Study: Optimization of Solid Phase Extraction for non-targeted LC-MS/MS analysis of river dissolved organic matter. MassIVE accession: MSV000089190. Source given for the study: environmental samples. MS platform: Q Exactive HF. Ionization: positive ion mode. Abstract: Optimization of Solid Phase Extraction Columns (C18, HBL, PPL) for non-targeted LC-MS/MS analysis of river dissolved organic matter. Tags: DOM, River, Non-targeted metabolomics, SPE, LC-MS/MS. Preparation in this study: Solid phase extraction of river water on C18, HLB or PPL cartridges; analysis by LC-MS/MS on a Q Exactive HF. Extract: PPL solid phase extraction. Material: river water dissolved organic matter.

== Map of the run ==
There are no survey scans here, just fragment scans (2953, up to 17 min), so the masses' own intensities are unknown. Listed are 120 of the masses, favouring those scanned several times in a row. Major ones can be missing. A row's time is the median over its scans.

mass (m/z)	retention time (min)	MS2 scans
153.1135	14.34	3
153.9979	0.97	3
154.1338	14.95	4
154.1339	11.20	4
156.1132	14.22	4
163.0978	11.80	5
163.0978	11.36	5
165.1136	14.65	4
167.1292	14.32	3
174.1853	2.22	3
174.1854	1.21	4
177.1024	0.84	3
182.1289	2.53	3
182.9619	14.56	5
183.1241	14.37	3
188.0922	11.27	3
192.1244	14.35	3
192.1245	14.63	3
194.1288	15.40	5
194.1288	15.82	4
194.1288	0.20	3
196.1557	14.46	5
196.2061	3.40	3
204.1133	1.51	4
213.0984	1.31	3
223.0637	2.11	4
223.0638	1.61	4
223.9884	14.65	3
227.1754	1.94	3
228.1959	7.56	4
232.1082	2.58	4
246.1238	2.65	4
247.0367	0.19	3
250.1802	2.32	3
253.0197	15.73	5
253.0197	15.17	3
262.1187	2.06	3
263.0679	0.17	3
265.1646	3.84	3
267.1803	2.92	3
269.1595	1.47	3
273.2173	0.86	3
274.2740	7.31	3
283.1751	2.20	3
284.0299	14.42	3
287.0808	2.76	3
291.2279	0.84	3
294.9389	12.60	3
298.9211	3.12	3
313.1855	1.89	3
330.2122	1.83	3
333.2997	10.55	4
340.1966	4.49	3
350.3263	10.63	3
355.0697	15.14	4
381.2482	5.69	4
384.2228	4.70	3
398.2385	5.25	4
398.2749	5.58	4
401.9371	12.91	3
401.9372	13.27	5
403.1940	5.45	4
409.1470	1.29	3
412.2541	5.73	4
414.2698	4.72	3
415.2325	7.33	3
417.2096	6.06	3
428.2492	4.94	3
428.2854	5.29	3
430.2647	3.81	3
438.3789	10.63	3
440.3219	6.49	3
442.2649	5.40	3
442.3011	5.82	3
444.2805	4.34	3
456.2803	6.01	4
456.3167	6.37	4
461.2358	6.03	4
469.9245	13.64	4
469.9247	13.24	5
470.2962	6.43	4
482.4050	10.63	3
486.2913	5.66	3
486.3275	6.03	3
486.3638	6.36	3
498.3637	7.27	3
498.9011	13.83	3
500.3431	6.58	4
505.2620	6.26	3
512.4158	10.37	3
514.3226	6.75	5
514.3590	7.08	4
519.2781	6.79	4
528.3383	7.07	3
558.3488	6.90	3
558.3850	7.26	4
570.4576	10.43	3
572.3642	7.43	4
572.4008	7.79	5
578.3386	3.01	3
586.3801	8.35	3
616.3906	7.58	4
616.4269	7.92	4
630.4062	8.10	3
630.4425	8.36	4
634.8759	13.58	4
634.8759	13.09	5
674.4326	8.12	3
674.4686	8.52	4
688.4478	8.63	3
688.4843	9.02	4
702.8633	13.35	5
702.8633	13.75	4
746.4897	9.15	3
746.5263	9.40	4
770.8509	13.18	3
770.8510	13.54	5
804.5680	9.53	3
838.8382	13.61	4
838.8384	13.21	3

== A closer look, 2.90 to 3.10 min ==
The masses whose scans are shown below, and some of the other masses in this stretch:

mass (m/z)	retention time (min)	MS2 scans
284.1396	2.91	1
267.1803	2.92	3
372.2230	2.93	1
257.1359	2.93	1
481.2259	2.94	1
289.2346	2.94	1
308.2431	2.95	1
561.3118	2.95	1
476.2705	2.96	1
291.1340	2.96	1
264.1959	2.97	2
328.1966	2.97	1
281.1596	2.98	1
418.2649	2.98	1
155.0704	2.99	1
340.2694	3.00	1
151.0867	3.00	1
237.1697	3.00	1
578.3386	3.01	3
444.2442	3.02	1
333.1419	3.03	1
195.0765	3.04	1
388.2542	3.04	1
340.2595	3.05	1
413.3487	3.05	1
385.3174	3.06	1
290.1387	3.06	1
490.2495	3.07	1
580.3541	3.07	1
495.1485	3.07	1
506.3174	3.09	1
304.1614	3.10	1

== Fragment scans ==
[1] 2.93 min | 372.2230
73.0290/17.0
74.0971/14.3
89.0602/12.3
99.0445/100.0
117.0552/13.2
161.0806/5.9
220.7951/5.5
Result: C15H34NO9+; most likely C15H30O9 as [M+NH4]+. No structure assigned. Confidence 0.97.
Fragment ions: 161.0806 = C7H13O4+; 117.0552 = C5H9O3+; 99.0445 = C5H7O2+; 89.0602 = C4H9O2+; 73.0290 = C3H5O2+

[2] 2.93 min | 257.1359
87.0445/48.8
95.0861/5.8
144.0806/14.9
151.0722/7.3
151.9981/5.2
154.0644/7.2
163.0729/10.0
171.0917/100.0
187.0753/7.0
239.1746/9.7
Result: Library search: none. Formula: undetermined. Fragments with one fitting formula: 144.0806 C10H10N+, 95.0861 C7H11+, 87.0445 C4H7O2+.

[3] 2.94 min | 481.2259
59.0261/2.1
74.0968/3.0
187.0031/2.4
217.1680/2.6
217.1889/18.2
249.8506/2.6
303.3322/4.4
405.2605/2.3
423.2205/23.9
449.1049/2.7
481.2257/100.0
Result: The ion is C19H38NaO12+. Another ion of the same compound would help confirm this.

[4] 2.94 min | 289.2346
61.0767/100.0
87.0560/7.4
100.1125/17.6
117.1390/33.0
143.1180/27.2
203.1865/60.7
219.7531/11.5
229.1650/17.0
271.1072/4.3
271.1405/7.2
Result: C12H29N6O2+; most likely C12H28N6O2 as [M+H]+. No structure assigned. Confidence 0.70.
Fragment ions: 203.1865 = C9H23N4O+ (loss of C3H6N2O); 143.1180 = C7H15N2O+; 117.1390 = C6H17N2+; 100.1125 = C6H14N+; 87.0560 = C3H7N2O+; 61.0767 = C2H9N2+
Chance of each structure for C12H28N6O2 [M+H]+: CN(C)NC(=O)NCCCCCCNC(=O)NN(C)C (0.42); NCCNC(=O)NCCCCCCNC(=O)NCCN (0.20); other (0.38)

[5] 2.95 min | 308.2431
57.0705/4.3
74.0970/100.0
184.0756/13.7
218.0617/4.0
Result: Best ion formula, uncertain: C15H34NO5+. Confidence 0.81.
Fragment ions: 74.0970 = C4H12N+; 57.0705 = C4H9+

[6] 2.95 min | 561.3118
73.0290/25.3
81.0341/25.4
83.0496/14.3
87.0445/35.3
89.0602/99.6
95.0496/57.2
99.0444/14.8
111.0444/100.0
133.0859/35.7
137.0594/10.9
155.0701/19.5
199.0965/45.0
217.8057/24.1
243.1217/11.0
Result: The ion is C24H49O14+. Another ion of the same compound would help confirm this. Confidence 0.92.
Fragment ions: 199.0965 = C10H15O4+; 155.0701 = C8H11O3+; 137.0594 = C8H9O2+; 133.0859 = C6H13O3+; 111.0444 = C6H7O2+; 99.0444 = C5H7O2+; 95.0496 = C6H7O+; 89.0602 = C4H9O2+; 87.0445 = C4H7O2+; 83.0496 = C5H7O+; 81.0341 = C5H5O+; 73.0290 = C3H5O2+

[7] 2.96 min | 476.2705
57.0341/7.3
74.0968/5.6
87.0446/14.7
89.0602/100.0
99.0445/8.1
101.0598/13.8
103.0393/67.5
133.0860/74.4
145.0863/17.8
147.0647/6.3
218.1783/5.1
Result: C19H42NO12+; most likely C19H38O12 as [M+NH4]+. No structure assigned. Confidence 0.86.
Fragment ions: 147.0647 = C6H11O4+; 145.0863 = C7H13O3+; 133.0860 = C6H13O3+; 103.0393 = C4H7O3+; 101.0598 = C5H9O2+; 99.0445 = C5H7O2+; 89.0602 = C4H9O2+; 87.0446 = C4H7O2+; 57.0341 = C3H5O+

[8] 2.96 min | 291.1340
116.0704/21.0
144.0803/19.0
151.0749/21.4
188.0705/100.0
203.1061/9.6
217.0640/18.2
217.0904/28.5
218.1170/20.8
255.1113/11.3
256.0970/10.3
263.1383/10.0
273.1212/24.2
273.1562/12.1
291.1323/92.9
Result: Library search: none. Candidate ion formulas, none certain: C15H19N2O4+, score 0.81. Top candidate: [M+H]+ of C15H18N2O4. Assuming C15H19N2O4+: fragments: 256.0970 C15H14NO3+, 218.1170 C13H16NO2+, 203.1061 C13H15O2+, 188.0705 C11H10NO2+, 151.0749 C9H11O2+, 144.0803 C10H10N+, 116.0704 C5H10NO2+. Mass differences fit H2O + NH3 to 256.0970.

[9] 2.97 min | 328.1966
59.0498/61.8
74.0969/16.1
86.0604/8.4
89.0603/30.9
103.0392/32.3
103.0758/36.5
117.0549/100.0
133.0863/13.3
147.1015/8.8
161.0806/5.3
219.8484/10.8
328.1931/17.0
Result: C13H30NO8+; most likely C13H26O8 as [M+NH4]+. No structure assigned. Confidence 0.96.
Fragment ions: 161.0806 = C7H13O4+; 147.1015 = C7H15O3+; 133.0863 = C6H13O3+; 117.0549 = C5H9O3+; 103.0758 = C5H11O2+; 103.0392 = C4H7O3+; 89.0603 = C4H9O2+; 59.0498 = C3H7O+
Chance of each structure for C13H26O8 [M+NH4]+: COC(=O)COCCOCCOCCOCCOCCO (0.23); other (0.77)

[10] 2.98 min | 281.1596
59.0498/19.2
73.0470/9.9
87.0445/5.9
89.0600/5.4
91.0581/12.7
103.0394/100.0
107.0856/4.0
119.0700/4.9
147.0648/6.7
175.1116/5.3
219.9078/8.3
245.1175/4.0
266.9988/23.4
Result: C12H25O7+; most likely C12H24O7 as [M+H]+. No structure assigned. Confidence 0.88.
Fragment ions: 147.0648 = C6H11O4+; 119.0700 = C5H11O3+; 107.0856 = C8H11+; 103.0394 = C4H7O3+; 89.0600 = C4H9O2+; 87.0445 = C4H7O2+; 59.0498 = C3H7O+

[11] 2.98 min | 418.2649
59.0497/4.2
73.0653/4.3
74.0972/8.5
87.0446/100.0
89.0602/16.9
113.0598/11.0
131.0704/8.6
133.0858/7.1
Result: Best ion formula, uncertain: C17H40NO10+. Confidence 0.67.
Fragment ions: 133.0858 = C6H13O3+; 131.0704 = C6H11O3+; 113.0598 = C6H9O2+; 89.0602 = C4H9O2+; 87.0446 = C4H7O2+; 73.0653 = C4H9O+; 59.0497 = C3H7O+

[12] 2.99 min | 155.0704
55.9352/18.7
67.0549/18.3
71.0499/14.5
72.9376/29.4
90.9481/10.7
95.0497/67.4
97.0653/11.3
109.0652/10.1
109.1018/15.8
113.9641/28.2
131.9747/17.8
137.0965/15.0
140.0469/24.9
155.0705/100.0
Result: The ion is C8H11O3+. Confidence 0.97.
Fragment ions: 155.0705 = precursor; 140.0469 = C7H8O3+•; 109.0652 = C7H9O+ (loss of CH2O2); 97.0653 = C6H9O+ (loss of C2H2O2); 95.0497 = C6H7O+ (loss of C2H4O2); 71.0499 = C4H7O+ (loss of C4H4O2); 67.0549 = C5H7+ (loss of C3H4O3)

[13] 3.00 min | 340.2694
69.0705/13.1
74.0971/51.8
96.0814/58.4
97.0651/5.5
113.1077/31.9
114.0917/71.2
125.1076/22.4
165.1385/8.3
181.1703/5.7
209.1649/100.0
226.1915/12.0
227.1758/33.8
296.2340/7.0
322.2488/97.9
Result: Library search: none. Formula: undetermined. Fragments with one fitting formula: 165.1385 C10H17N2+, 125.1076 C7H13N2+, 114.0917 C6H12NO+, 113.1077 C6H13N2+, 97.0651 C6H9O+, 96.0814 C6H10N+.

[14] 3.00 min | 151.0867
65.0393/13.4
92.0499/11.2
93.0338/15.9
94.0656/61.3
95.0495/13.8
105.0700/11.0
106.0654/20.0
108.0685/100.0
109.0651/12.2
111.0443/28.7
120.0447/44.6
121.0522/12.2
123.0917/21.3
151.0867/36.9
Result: The ion is C8H11N2O+. Confidence 1.00.
Fragment ions: 151.0867 = precursor; 123.0917 = C7H11N2+ (loss of CO); 121.0522 = C7H7NO+•; 120.0447 = C7H6NO+ (loss of CH5N); 109.0651 = C7H9O+ (loss of CH2N2); 108.0685 = C6H8N2+•; 106.0654 = C7H8N+ (loss of CH3NO); 95.0495 = C6H7O+ (loss of C2H4N2); 94.0656 = C6H8N+ (loss of C2H3NO); 93.0338 = C6H5O+ (loss of C2H6N2); 92.0499 = C6H6N+ (loss of C2H5NO); 65.0393 = C5H5+ (loss of C3H6N2O)

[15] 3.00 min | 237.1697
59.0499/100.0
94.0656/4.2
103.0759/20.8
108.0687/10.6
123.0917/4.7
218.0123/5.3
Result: C11H25O5+; most likely C11H24O5 as [M+H]+. No structure assigned. This scan alone may not settle the call. Confidence 0.92.
Fragment ions: 103.0759 = C5H11O2+; 59.0499 = C3H7O+

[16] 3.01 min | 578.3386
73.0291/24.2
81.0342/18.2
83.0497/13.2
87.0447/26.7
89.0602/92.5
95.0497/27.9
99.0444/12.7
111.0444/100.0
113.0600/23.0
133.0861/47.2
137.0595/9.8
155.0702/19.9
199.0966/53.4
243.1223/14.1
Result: C24H52NO14+; most likely C24H48O14 as [M+NH4]+. No structure assigned. Confidence 0.92. Class: Organooxygen compounds.
Fragment ions: 243.1223 = C12H19O5+; 199.0966 = C10H15O4+; 155.0702 = C8H11O3+; 137.0595 = C8H9O2+; 133.0861 = C6H13O3+; 113.0600 = C6H9O2+; 111.0444 = C6H7O2+; 99.0444 = C5H7O2+; 95.0497 = C6H7O+; 89.0602 = C4H9O2+; 87.0447 = C4H7O2+; 83.0497 = C5H7O+; 81.0342 = C5H5O+; 73.0291 = C3H5O2+

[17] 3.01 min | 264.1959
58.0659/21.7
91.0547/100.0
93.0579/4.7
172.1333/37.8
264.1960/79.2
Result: C16H26NO2+; most likely C16H26NO2 as [M]+. No structure assigned. Confidence 0.91.
Fragment ions: 264.1960 = precursor; 172.1333 = C9H18NO2+ (loss of C7H8); 91.0547 = C7H7+; 58.0659 = C3H8N+
Chance of each structure for C16H26NO2 [M]+: C[N+](C)(CCCCCCC(=O)O)Cc1ccccc1 (in silico) (0.18); other (0.82)

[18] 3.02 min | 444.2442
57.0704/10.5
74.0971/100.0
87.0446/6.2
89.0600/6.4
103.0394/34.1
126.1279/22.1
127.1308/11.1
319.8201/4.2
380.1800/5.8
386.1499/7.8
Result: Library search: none. Formula: undetermined. Fragments with one fitting formula: 126.1279 C8H16N+, 103.0394 C4H7O3+, 89.0600 C4H9O2+, 87.0446 C4H7O2+, 57.0704 C4H9+.

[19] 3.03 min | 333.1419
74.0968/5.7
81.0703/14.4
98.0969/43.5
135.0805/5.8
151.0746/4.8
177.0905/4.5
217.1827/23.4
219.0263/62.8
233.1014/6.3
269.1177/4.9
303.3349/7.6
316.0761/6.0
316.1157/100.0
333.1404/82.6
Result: C15H20F3N2O3+ fits the precursor's mass; [M+H]+ of C15H19F3N2O3. Structure not assigned.
Fragment ions: 333.1404 = precursor; 316.1157 = C15H17F3NO3+ (loss of NH3); 219.0263 = C9H6F3O3+; 177.0905 = C11H13O2+; 151.0746 = C9H11O2+; 135.0805 = C9H11O+; 98.0969 = C6H12N+; 81.0703 = C6H9+; 74.0968 = C4H12N+

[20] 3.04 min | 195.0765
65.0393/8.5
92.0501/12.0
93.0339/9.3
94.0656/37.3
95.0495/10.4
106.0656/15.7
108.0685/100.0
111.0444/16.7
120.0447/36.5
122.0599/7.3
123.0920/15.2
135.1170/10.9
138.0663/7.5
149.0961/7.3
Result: C9H11N2O3+; most likely C9H10N2O3 as [M+H]+. No structure assigned. Confidence 0.77.
Fragment ions: 123.0920 = C7H11N2+ (loss of C2O3); 122.0599 = C7H8NO+ (loss of C2H3NO2); 120.0447 = C7H6NO+ (loss of C2H5NO2); 111.0444 = C6H7O2+ (loss of C3H4N2O); 108.0685 = C6H8N2+•; 106.0656 = C7H8N+ (loss of C2H3NO3); 95.0495 = C6H7O+; 94.0656 = C6H8N+; 93.0339 = C6H5O+; 92.0501 = C6H6N+; 65.0393 = C5H5+

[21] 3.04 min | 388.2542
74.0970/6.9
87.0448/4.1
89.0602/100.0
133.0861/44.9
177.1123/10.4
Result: Best structure, with high confidence: Octaethylene glycol, OCCOCCOCCOCCOCCOCCOCCOCCO (C16H34O9, [M+NH4]+). Confidence 0.91.
Fragment ions: 177.1123 = C8H17O4+; 133.0861 = C6H13O3+; 89.0602 = C4H9O2+; 87.0448 = C4H7O2+
Chance of each structure for C16H34O9 [M+NH4]+: Octaethylene glycol, OCCOCCOCCOCCOCCOCCOCCOCCO (0.91); other (0.09)

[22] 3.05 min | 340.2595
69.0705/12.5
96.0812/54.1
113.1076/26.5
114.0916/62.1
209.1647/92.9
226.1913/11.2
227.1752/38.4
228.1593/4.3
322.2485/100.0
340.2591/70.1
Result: The ion is C18H34N3O3+. Confidence 0.99. Class: Lactams.
Fragment ions: 340.2591 = precursor; 322.2485 = C18H32N3O2+ (loss of H2O); 228.1593 = C12H22NO3+; 227.1752 = C12H23N2O2+; 226.1913 = C12H24N3O+; 209.1647 = C12H21N2O+; 114.0916 = C6H12NO+; 113.1076 = C6H13N2+; 96.0812 = C6H10N+; 69.0705 = C5H9+

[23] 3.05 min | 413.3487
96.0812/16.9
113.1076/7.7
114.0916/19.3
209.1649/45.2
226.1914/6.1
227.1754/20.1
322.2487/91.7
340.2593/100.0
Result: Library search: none. Candidate ion formulas, none certain: C22H45N4O3+, score 0.27. Fragments with one fitting formula: 114.0916 C6H12NO+, 113.1076 C6H13N2+, 96.0812 C6H10N+.

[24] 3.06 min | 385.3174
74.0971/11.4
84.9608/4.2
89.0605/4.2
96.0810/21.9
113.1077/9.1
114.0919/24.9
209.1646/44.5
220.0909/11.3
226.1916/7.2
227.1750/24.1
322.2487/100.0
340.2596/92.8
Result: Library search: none. Candidate ion formulas, none certain: C20H41N4O3+, score 0.74. Top candidate: [M+H]+ of C20H40N4O3. Assuming C20H41N4O3+: fragments: 340.2596 C18H34N3O3+, 322.2487 C18H32N3O2+, 227.1750 C12H23N2O2+, 226.1916 C12H24N3O+, 209.1646 C12H21N2O+, 114.0919 C6H12NO+, 113.1077 C6H13N2+, 96.0810 C6H10N+, 74.0971 C4H12N+. Mass differences fit C2H7N to 340.2596.

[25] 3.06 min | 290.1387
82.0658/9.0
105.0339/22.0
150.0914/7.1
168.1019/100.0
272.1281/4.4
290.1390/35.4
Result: Benzoylecgonine, C16H19NO4, [M+H]+, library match (level 2). SMILES CN1C2CCC1C(C(=O)O)C(OC(=O)c1ccccc1)C2.
Fragment ions: 290.1390 = precursor; 272.1281 = C16H18NO3+ (loss of H2O); 168.1019 = C9H14NO2+; 150.0914 = C9H12NO+; 105.0339 = C7H5O+ benzoyl; 82.0658 = C5H8N+

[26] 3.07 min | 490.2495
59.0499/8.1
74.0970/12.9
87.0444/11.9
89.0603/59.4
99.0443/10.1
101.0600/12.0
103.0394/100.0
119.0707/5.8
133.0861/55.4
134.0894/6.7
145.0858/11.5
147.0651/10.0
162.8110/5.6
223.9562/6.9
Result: C19H40NO13+; most likely C19H36O13 as [M+NH4]+. No structure assigned. Confidence 0.75.
Fragment ions: 147.0651 = C6H11O4+; 145.0858 = C7H13O3+; 133.0861 = C6H13O3+; 119.0707 = C5H11O3+; 103.0394 = C4H7O3+; 101.0600 = C5H9O2+; 99.0443 = C5H7O2+; 89.0603 = C4H9O2+; 87.0444 = C4H7O2+; 59.0499 = C3H7O+

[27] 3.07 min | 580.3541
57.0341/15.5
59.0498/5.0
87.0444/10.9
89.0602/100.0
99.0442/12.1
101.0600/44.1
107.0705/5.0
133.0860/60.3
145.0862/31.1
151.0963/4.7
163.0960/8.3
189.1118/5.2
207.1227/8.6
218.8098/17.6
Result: C24H54NO14+; most likely C24H50O14 as [M+NH4]+. No structure assigned. Confidence 0.98.
Fragment ions: 207.1227 = C9H19O5+; 189.1118 = C9H17O4+; 163.0960 = C7H15O4+; 151.0963 = C6H15O4+; 145.0862 = C7H13O3+; 133.0860 = C6H13O3+; 107.0705 = C4H11O3+; 101.0600 = C5H9O2+; 99.0442 = C5H7O2+; 89.0602 = C4H9O2+; 87.0444 = C4H7O2+; 59.0498 = C3H7O+; 57.0341 = C3H5O+
Chance of each structure for C24H50O14 [M+NH4]+: OCCOCCOCCOCCOCC(O)COCCOCC(O)COCCOCCOCCOCCO (in silico) (0.12); other (0.88)

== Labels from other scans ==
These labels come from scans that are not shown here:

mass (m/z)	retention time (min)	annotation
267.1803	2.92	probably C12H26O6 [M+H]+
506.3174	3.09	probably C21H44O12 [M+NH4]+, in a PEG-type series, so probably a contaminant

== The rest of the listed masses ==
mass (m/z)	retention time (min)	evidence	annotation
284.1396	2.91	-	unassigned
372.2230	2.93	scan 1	probably C15H30O9 [M+NH4]+
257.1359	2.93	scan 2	unassigned
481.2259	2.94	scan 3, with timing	probably [M+Na]+ of the molecule that gives 476.2705 (C19H38O12)
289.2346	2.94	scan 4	probably C12H28N6O2 [M+H]+
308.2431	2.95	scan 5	tentatively C15H34NO5+
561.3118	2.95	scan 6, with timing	probably [M+H]+ of the molecule that gives 578.3386 (C24H48O14), in a PEG-type series, so probably a contaminant
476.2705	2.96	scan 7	probably C19H38O12 [M+NH4]+
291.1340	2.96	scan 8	unassigned
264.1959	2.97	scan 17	probably C16H26NO2 [M]+
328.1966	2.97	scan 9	probably C13H26O8 [M+NH4]+
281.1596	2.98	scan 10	probably C12H24O7 [M+H]+
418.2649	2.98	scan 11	tentatively C17H40NO10+, in a PEG-type series, so probably a contaminant
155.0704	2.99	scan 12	C8H11O3+
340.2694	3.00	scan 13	unassigned
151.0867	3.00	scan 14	C8H11N2O+
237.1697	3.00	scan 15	probably C11H24O5 [M+H]+
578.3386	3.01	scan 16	probably C24H48O14 [M+NH4]+, in a PEG-type series, so probably a contaminant
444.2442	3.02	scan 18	unassigned
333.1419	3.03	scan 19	probably C15H19F3N2O3 [M+H]+
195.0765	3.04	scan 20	probably C9H10N2O3 [M+H]+
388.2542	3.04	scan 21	Octaethylene glycol, C16H34O9 [M+NH4]+, usually a lab contaminant
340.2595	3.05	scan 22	C18H34N3O3+
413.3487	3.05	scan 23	unassigned
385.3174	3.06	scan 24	unassigned
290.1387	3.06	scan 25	putatively Benzoylecgonine, C16H19NO4 [M+H]+
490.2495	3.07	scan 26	probably C19H36O13 [M+NH4]+
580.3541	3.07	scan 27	probably C24H50O14 [M+NH4]+
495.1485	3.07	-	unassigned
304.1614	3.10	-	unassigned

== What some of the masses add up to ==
- At 2.96 min, 2 masses probably come from one molecule, C19H38O12: 476.2705 [M+NH4]+ and 481.2259 [M+Na]+.
- At 3.01 min, 2 masses probably come from one molecule, C24H48O14, in a PEG-type series, so probably a contaminant: 578.3386 [M+NH4]+ and 561.3118 [M+H]+.